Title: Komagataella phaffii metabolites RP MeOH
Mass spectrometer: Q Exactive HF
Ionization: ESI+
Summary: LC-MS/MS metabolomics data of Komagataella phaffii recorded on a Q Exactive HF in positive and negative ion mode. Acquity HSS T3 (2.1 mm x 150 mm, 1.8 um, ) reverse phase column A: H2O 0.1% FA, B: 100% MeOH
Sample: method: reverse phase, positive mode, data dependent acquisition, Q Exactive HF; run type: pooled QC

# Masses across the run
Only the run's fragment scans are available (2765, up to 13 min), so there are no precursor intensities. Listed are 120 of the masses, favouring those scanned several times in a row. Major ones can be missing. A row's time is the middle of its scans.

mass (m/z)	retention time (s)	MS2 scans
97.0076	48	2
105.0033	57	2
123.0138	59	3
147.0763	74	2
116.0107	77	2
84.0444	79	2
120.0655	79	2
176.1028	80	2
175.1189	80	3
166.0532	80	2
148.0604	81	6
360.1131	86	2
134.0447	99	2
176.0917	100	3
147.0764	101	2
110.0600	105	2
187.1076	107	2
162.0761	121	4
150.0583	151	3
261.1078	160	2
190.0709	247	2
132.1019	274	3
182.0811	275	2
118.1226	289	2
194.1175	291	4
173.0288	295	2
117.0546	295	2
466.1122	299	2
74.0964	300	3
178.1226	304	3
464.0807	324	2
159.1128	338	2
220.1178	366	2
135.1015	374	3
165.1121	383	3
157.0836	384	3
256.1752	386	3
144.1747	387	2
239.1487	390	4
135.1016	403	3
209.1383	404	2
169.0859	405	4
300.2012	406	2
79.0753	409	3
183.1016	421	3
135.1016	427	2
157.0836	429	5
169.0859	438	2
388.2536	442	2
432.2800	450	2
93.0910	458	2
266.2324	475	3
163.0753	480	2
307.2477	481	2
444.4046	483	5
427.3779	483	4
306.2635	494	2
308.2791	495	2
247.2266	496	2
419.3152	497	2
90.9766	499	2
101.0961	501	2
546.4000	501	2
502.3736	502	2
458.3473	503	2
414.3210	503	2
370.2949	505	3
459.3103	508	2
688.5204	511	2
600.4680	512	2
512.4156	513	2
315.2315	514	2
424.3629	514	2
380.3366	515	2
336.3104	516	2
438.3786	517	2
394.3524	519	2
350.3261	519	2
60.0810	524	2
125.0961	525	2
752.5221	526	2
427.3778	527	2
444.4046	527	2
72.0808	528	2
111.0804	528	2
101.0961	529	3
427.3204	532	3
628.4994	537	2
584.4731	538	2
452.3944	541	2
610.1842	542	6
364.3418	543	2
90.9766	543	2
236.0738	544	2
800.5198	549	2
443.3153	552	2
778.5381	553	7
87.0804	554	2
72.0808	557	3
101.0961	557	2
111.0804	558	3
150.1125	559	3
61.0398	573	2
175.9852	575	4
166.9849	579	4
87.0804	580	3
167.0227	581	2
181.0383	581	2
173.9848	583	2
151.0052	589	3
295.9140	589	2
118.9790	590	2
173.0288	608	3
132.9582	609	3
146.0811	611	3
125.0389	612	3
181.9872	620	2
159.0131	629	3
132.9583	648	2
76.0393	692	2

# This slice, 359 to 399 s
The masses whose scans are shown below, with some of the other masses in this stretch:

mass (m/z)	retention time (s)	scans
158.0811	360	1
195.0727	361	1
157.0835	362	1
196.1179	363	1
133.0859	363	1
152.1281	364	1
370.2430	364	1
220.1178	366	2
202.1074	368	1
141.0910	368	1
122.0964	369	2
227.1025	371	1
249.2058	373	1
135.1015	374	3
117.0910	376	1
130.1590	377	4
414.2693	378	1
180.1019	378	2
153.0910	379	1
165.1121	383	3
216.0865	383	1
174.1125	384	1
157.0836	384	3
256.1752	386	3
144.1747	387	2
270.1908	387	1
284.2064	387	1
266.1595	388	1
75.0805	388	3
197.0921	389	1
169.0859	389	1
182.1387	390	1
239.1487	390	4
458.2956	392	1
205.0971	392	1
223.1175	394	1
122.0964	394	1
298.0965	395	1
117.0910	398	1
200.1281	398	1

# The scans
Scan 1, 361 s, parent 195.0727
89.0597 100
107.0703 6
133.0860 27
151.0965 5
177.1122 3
By mass alone: 89.0597 C4H9O2+. Possible markers: 89.0597 (polyethylene glycol unit). No formula scored well. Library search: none.

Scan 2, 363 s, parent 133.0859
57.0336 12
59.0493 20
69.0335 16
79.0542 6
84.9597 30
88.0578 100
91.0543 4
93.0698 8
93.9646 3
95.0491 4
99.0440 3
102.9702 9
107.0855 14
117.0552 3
Composition C6H13O3+; not identified further. May be an in-source fragment. Some main peaks are unassigned, so the spectrum may be mixed.

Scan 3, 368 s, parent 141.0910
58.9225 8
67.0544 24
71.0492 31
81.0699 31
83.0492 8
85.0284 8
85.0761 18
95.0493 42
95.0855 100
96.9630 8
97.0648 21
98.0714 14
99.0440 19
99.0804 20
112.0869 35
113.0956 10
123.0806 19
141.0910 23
Likely formula C8H12O2 ([M+H]+, ion C8H13O2+). Confidence 0.82.
Annotated peaks: 67.0544 C5H7+ loss of C3H6O2; 71.0492 C4H7O+ loss of C4H6O; 81.0699 C6H9+ loss of C2H4O2; 83.0492 C5H7O+ loss of C3H6O; 85.0284 C4H5O2+ loss of C4H8; 95.0493 C6H7O+ loss of C2H6O; 95.0855 C7H11+ loss of CH2O2; 97.0648 C6H9O+ loss of C2H4O; 99.0440 C5H7O2+ loss of C3H6; 99.0804 C6H11O+ loss of C2H2O; 113.0956 C7H13O+ loss of CO; 123.0806 C8H11O+ loss of H2O; 141.0910 C8H13O2+ (precursor)

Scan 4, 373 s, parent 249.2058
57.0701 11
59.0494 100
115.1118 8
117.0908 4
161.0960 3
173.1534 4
Likely formula C13H28O4 ([M+H]+, ion C13H29O4+). Confidence 0.99.
Candidates for C13H28O4 [M+H]+, with the chance of each: Tri(propylene glycol) butyl ether, CCCCOCC(C)OCC(C)OCC(C)O, p=0.11; 2-[2-(2-butoxypropoxy)propoxy]propan-1-ol, CCCCOC(C)COC(C)COC(C)CO, p=0.04; 3-[3-(3-butoxypropoxy)propoxy]propan-1-ol, CCCCOCCCOCCCOCCCO, p=0.03; something else, p=0.82
Annotated peaks: 57.0701 C4H9+; 59.0494 C3H7O+; 115.1118 C7H15O+

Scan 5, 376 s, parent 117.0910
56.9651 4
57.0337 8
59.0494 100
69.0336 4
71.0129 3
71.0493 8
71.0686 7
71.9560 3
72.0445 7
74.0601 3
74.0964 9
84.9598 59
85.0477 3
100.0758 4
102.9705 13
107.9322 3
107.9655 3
Composition C6H13O2+; not identified further. Confidence 0.95.
Annotated peaks: 57.0337 C3H5O+ loss of C3H8O; 59.0494 C3H7O+ loss of C3H6O; 69.0336 C4H5O+; 71.0493 C4H7O+ loss of C2H6O

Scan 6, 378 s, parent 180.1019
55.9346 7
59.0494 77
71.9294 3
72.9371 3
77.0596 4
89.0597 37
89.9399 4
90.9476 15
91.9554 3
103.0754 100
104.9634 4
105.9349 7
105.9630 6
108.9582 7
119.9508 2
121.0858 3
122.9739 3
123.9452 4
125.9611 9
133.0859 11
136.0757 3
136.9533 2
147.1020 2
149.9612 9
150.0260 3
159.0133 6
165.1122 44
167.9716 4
Composition C10H14NO2+; not identified further. Confidence 0.98.
Annotated peaks: 59.0494 C3H7O+; 77.0596 C3H9O2+; 103.0754 C5H11O2+ loss of C5H3N

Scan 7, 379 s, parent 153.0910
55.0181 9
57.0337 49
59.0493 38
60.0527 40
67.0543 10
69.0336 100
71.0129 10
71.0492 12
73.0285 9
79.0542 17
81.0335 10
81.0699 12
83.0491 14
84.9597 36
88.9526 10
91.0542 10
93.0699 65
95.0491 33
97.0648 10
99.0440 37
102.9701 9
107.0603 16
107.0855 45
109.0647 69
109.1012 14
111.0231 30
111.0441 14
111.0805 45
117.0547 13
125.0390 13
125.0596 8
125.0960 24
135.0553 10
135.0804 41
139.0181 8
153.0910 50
Composition C9H13O2+; not identified further. Confidence 0.99.
Annotated peaks: 55.0181 C3H3O+ loss of C6H10O; 57.0337 C3H5O+ loss of C6H8O; 59.0493 C3H7O+ loss of C6H6O; 67.0543 C5H7+ loss of C4H6O2; 69.0336 C4H5O+ loss of C5H8O; 71.0129 C3H3O2+ loss of C6H10; 71.0492 C4H7O+ loss of C5H6O; 73.0285 C3H5O2+ loss of C6H8; 79.0542 C6H7+ loss of C3H6O2; 81.0335 C5H5O+ loss of C4H8O; 81.0699 C6H9+ loss of C3H4O2; 83.0491 C5H7O+ loss of C4H6O; 91.0542 C7H7+ loss of C2H6O2; 93.0699 C7H9+ loss of C2H4O2; 95.0491 C6H7O+ loss of C3H6O; 97.0648 C6H9O+ loss of C3H4O; 99.0440 C5H7O2+ loss of C4H6; 107.0855 C8H11+ loss of CH2O2; 109.0647 C7H9O+ loss of C2H4O; 109.1012 C8H13+ loss of CO2; 111.0441 C6H7O2+ loss of C3H6; 111.0805 C7H11O+ loss of C2H2O; 125.0596 C7H9O2+ loss of C2H4; 125.0960 C8H13O+ loss of CO; 135.0804 C9H11O+ loss of H2O; 153.0910 C9H13O2+ (precursor)

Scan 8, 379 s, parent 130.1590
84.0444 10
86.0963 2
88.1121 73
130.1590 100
Composition C8H20N+; not identified further. Confidence 1.00.
Annotated peaks: 88.1121 C5H14N+ loss of C3H6; 130.1590 C8H20N+ (precursor)

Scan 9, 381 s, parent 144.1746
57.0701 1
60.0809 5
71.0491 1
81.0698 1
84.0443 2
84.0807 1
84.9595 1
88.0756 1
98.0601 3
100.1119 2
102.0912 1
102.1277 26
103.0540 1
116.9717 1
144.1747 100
Likely formula C9H21N ([M+H]+, ion C9H22N+). Confidence 0.99. Likely class: Organonitrogen compounds.
Candidates for C9H21N [M+H]+, with the chance of each: Tripropylamine, CCCN(CCC)CCC, p=0.43; Triisopropylamine, CC(C)N(C(C)C)C(C)C, p=0.04; something else, p=0.53
Annotated peaks: 60.0809 C3H10N+ loss of C6H12; 100.1119 C6H14N+ loss of C3H8; 102.1277 C6H16N+ loss of C3H6; 144.1747 C9H22N+ (precursor)

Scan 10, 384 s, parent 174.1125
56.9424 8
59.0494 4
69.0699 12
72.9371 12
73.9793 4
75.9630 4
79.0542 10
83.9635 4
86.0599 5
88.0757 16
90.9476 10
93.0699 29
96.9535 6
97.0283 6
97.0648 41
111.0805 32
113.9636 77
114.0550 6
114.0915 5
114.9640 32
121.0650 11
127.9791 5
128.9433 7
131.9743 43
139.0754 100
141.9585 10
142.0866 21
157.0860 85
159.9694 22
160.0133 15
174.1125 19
Composition C8H16NO3+; not identified further. Confidence 1.00.
Annotated peaks: 59.0494 C3H7O+; 69.0699 C5H9+; 79.0542 C6H7+; 93.0699 C7H9+; 97.0283 C5H5O2+; 97.0648 C6H9O+ loss of C2H7NO2; 111.0805 C7H11O+ loss of CH5NO2; 121.0650 C8H9O+ loss of 2 H2O + NH3; 139.0754 C8H11O2+ loss of H2O + NH3; 157.0860 C8H13O3+ loss of NH3; 174.1125 C8H16NO3+ (precursor)

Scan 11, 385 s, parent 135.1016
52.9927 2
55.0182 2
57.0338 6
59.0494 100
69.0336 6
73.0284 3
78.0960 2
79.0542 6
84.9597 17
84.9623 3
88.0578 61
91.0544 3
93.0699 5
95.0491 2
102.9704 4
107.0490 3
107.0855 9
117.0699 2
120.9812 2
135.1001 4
Likely formula C6H14O3 ([M+H]+, ion C6H15O3+). Confidence 0.90.
Annotated peaks: 57.0338 C3H5O+; 59.0494 C3H7O+ loss of C3H8O2; 69.0336 C4H5O+; 135.1001 C6H15O3+ (precursor)

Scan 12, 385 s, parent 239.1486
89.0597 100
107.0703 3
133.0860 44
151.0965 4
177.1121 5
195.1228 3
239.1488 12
Composition C10H23O6+; not identified further. May be an in-source fragment. Confidence 1.00.
Annotated peaks: 89.0597 C4H9O2+; 133.0860 C6H13O3+; 177.1121 C8H17O4+ loss of C2H6O2; 239.1488 C10H23O6+ (precursor)

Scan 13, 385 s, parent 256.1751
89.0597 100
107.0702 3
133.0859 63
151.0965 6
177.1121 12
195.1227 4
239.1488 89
[M+NH4]+ of C10H22O6: pentaethylene glycol, OCCOCCOCCOCCOCCO. Confidence 0.91. Likely class: Organooxygen compounds.
Candidates for C10H22O6 [M+NH4]+, with the chance of each: pentaethylene glycol, OCCOCCOCCOCCOCCO, p=0.91; something else, p=0.09
Annotated peaks: 89.0597 C4H9O2+ (piece *CCOCCO); 133.0859 C6H13O3+ (piece *CCOCCOCCO); 151.0965 C6H15O4+ (piece *OCCOCCOCCO); 177.1121 C8H17O4+ (piece *CCOCCOCCOCCO); 195.1227 C8H19O5+ (piece *OCCOCCOCCOCCO); 239.1488 C10H23O6+ loss of NH3

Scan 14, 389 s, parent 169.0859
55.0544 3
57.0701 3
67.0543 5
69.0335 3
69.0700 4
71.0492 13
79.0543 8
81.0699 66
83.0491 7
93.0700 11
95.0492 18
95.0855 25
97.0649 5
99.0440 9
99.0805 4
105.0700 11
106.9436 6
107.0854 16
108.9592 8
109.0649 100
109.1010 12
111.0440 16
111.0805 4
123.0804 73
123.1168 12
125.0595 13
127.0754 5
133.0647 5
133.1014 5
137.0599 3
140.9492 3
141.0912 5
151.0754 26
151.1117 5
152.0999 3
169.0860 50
Composition C9H13O3+; not identified further. Confidence 1.00.
Candidates for C9H12O3 [M+H]+, with the chance of each: 3-methyl-2-(3-oxobutyl)-2H-furan-5-one, CC(=O)CCC1OC(=O)C=C1C, p=0.18; Epoxyoxophorone, CC1(C)CC(=O)C2OC2(C)C1=O, p=0.04; 2-(3-oxobutyl)cyclopentane-1,3-dione, CC(=O)CCC1C(=O)CCC1=O, p=0.03; CC(=O)CCC1=C(C)COC1=O (in silico), p=0.03; something else, p=0.72
Annotated peaks: 67.0543 C5H7+; 71.0492 C4H7O+ loss of C5H6O2; 79.0543 C6H7+ loss of C3H6O3; 81.0699 C6H9+ loss of C3H4O3; 83.0491 C5H7O+ loss of C4H6O2; 93.0700 C7H9+ loss of C2H4O3; 95.0492 C6H7O+ loss of C3H6O2; 95.0855 C7H11+ loss of C2H2O3; 97.0649 C6H9O+ loss of C3H4O2; 99.0440 C5H7O2+ loss of C4H6O; 99.0805 C6H11O+ loss of C3H2O2; 105.0700 C8H9+ loss of CH2O2 + H2O; 107.0854 C8H11+ loss of CH2O3; 109.0649 C7H9O+ loss of C2H4O2; 111.0440 C6H7O2+ loss of C3H6O; 123.0804 C8H11O+ loss of CH2O2; 125.0595 C7H9O2+ loss of C2H4O; 127.0754 C7H11O2+ loss of C2H2O; 133.0647 C9H9O+ loss of 2 H2O; 141.0912 C8H13O2+ loss of CO; 151.0754 C9H11O2+ loss of H2O; 169.0860 C9H13O3+ (precursor)

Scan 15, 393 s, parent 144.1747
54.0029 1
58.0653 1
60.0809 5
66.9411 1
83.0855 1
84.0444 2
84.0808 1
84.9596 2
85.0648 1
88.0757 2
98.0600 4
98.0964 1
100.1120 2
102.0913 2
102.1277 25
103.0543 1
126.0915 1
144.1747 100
Likely formula C9H21N ([M+H]+, ion C9H22N+). Confidence 0.98.
Candidates for C9H21N [M+H]+, with the chance of each: Tripropylamine, CCCN(CCC)CCC, p=0.43; Triisopropylamine, CC(C)N(C(C)C)C(C)C, p=0.04; something else, p=0.53
Annotated peaks: 60.0809 C3H10N+ loss of C6H12; 100.1120 C6H14N+ loss of C3H8; 102.1277 C6H16N+ loss of C3H6; 144.1747 C9H22N+ (precursor)

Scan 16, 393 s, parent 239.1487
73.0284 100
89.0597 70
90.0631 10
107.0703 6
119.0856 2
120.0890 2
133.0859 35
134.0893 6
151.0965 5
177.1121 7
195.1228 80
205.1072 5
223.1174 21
Comes out with scan 13, and together they fit one molecule, C10H22O6, as [M+NH4]+ there and [M+H]+ here. That would make the ion C10H23O6+.
Annotated peaks: 73.0284 C3H5O2+; 89.0597 C4H9O2+; 107.0703 C4H11O3+; 133.0859 C6H13O3+; 151.0965 C6H15O4+ loss of C4H8O2; 177.1121 C8H17O4+ loss of C2H6O2; 195.1228 C8H19O5+ loss of C2H4O; 205.1072 C9H17O5+; 223.1174 C9H19O6+ loss of CH4

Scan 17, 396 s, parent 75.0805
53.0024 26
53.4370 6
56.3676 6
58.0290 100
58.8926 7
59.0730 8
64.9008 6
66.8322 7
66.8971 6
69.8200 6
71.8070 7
Best ion formula, uncertain: C4H11O+. A better scan would help confirm this.

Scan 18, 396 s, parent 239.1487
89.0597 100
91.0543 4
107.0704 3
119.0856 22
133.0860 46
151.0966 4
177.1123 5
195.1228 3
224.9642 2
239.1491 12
Elutes with scan 13, and the two masses fit one molecule, C10H22O6, as [M+NH4]+ there and [M+H]+ here. So this ion is probably C10H23O6+.
Annotated peaks: 89.0597 C4H9O2+; 119.0856 C9H11+; 133.0860 C6H13O3+; 151.0966 C6H15O4+ loss of C4H8O2; 177.1123 C8H17O4+ loss of C2H6O2; 239.1491 C10H23O6+ (precursor)

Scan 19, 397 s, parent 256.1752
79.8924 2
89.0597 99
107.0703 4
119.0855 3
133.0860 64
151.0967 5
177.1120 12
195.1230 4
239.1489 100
[M+NH4]+ of C10H22O6: pentaethylene glycol, OCCOCCOCCOCCOCCO. Confidence 0.91.
Candidates for C10H22O6 [M+NH4]+, with the chance of each: pentaethylene glycol, OCCOCCOCCOCCOCCO, p=0.91; something else, p=0.09
Annotated peaks: 89.0597 C4H9O2+ (piece *CCOCCO); 133.0860 C6H13O3+ (piece *CCOCCOCCO); 151.0967 C6H15O4+ (piece *OCCOCCOCCO); 177.1120 C8H17O4+ (piece *CCOCCOCCOCCO); 195.1230 C8H19O5+ (piece *OCCOCCOCCOCCO); 239.1489 C10H23O6+ loss of NH3

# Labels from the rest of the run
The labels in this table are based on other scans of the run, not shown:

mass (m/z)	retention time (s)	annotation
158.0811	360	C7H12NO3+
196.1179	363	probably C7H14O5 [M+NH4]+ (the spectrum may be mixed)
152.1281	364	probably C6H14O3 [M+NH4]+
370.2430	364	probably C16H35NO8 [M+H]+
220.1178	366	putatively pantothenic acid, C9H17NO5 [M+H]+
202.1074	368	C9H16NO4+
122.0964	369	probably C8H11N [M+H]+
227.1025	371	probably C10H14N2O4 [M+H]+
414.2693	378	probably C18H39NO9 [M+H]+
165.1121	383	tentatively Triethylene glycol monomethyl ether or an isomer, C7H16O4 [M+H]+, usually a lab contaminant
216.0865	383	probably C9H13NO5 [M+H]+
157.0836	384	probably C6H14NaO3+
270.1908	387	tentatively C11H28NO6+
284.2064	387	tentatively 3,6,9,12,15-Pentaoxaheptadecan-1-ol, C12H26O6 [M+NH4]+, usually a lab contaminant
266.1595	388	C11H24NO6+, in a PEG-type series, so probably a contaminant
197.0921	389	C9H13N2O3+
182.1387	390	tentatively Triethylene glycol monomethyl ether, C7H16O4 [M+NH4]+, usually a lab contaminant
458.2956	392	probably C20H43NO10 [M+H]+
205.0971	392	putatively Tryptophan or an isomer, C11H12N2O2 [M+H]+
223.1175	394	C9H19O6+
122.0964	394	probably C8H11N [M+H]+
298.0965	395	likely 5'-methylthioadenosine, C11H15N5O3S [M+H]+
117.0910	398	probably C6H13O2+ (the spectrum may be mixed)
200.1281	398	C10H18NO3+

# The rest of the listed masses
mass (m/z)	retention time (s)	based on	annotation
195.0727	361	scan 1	unknown
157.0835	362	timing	probably [M+Na]+ of the molecule that gives 152.1281 (C6H14O3)
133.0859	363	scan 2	probably C6H13O3+ (the spectrum may be mixed)
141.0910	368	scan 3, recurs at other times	probably C8H12O2 [M+H]+ (perhaps background, or a peak's tail)
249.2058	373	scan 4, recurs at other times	probably C13H28O4 [M+H]+ (perhaps background, or a peak's tail)
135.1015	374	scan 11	probably C6H14O3 [M+H]+
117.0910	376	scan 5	C6H13O2+
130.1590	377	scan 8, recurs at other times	C8H20N+ (perhaps background, or a peak's tail)
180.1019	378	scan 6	C10H14NO2+
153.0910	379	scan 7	C9H13O2+
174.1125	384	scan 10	C8H16NO3+
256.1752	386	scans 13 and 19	pentaethylene glycol, C10H22O6 [M+NH4]+, usually a lab contaminant
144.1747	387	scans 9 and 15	probably C9H21N [M+H]+
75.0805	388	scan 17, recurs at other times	tentatively C4H11O+ (perhaps background, or a peak's tail)
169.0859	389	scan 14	C9H13O3+
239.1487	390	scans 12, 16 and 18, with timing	probably [M+H]+ of the molecule that gives 256.1752 (pentaethylene glycol), usually a lab contaminant

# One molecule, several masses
- At 364 s, 2 masses probably come from one molecule, C6H14O3: 152.1281 [M+NH4]+ and 157.0835 [M+Na]+.
- At 386 s, 2 masses probably come from one molecule, pentaethylene glycol (C10H22O6), usually a lab contaminant: 256.1752 [M+NH4]+ and 239.1487 [M+H]+.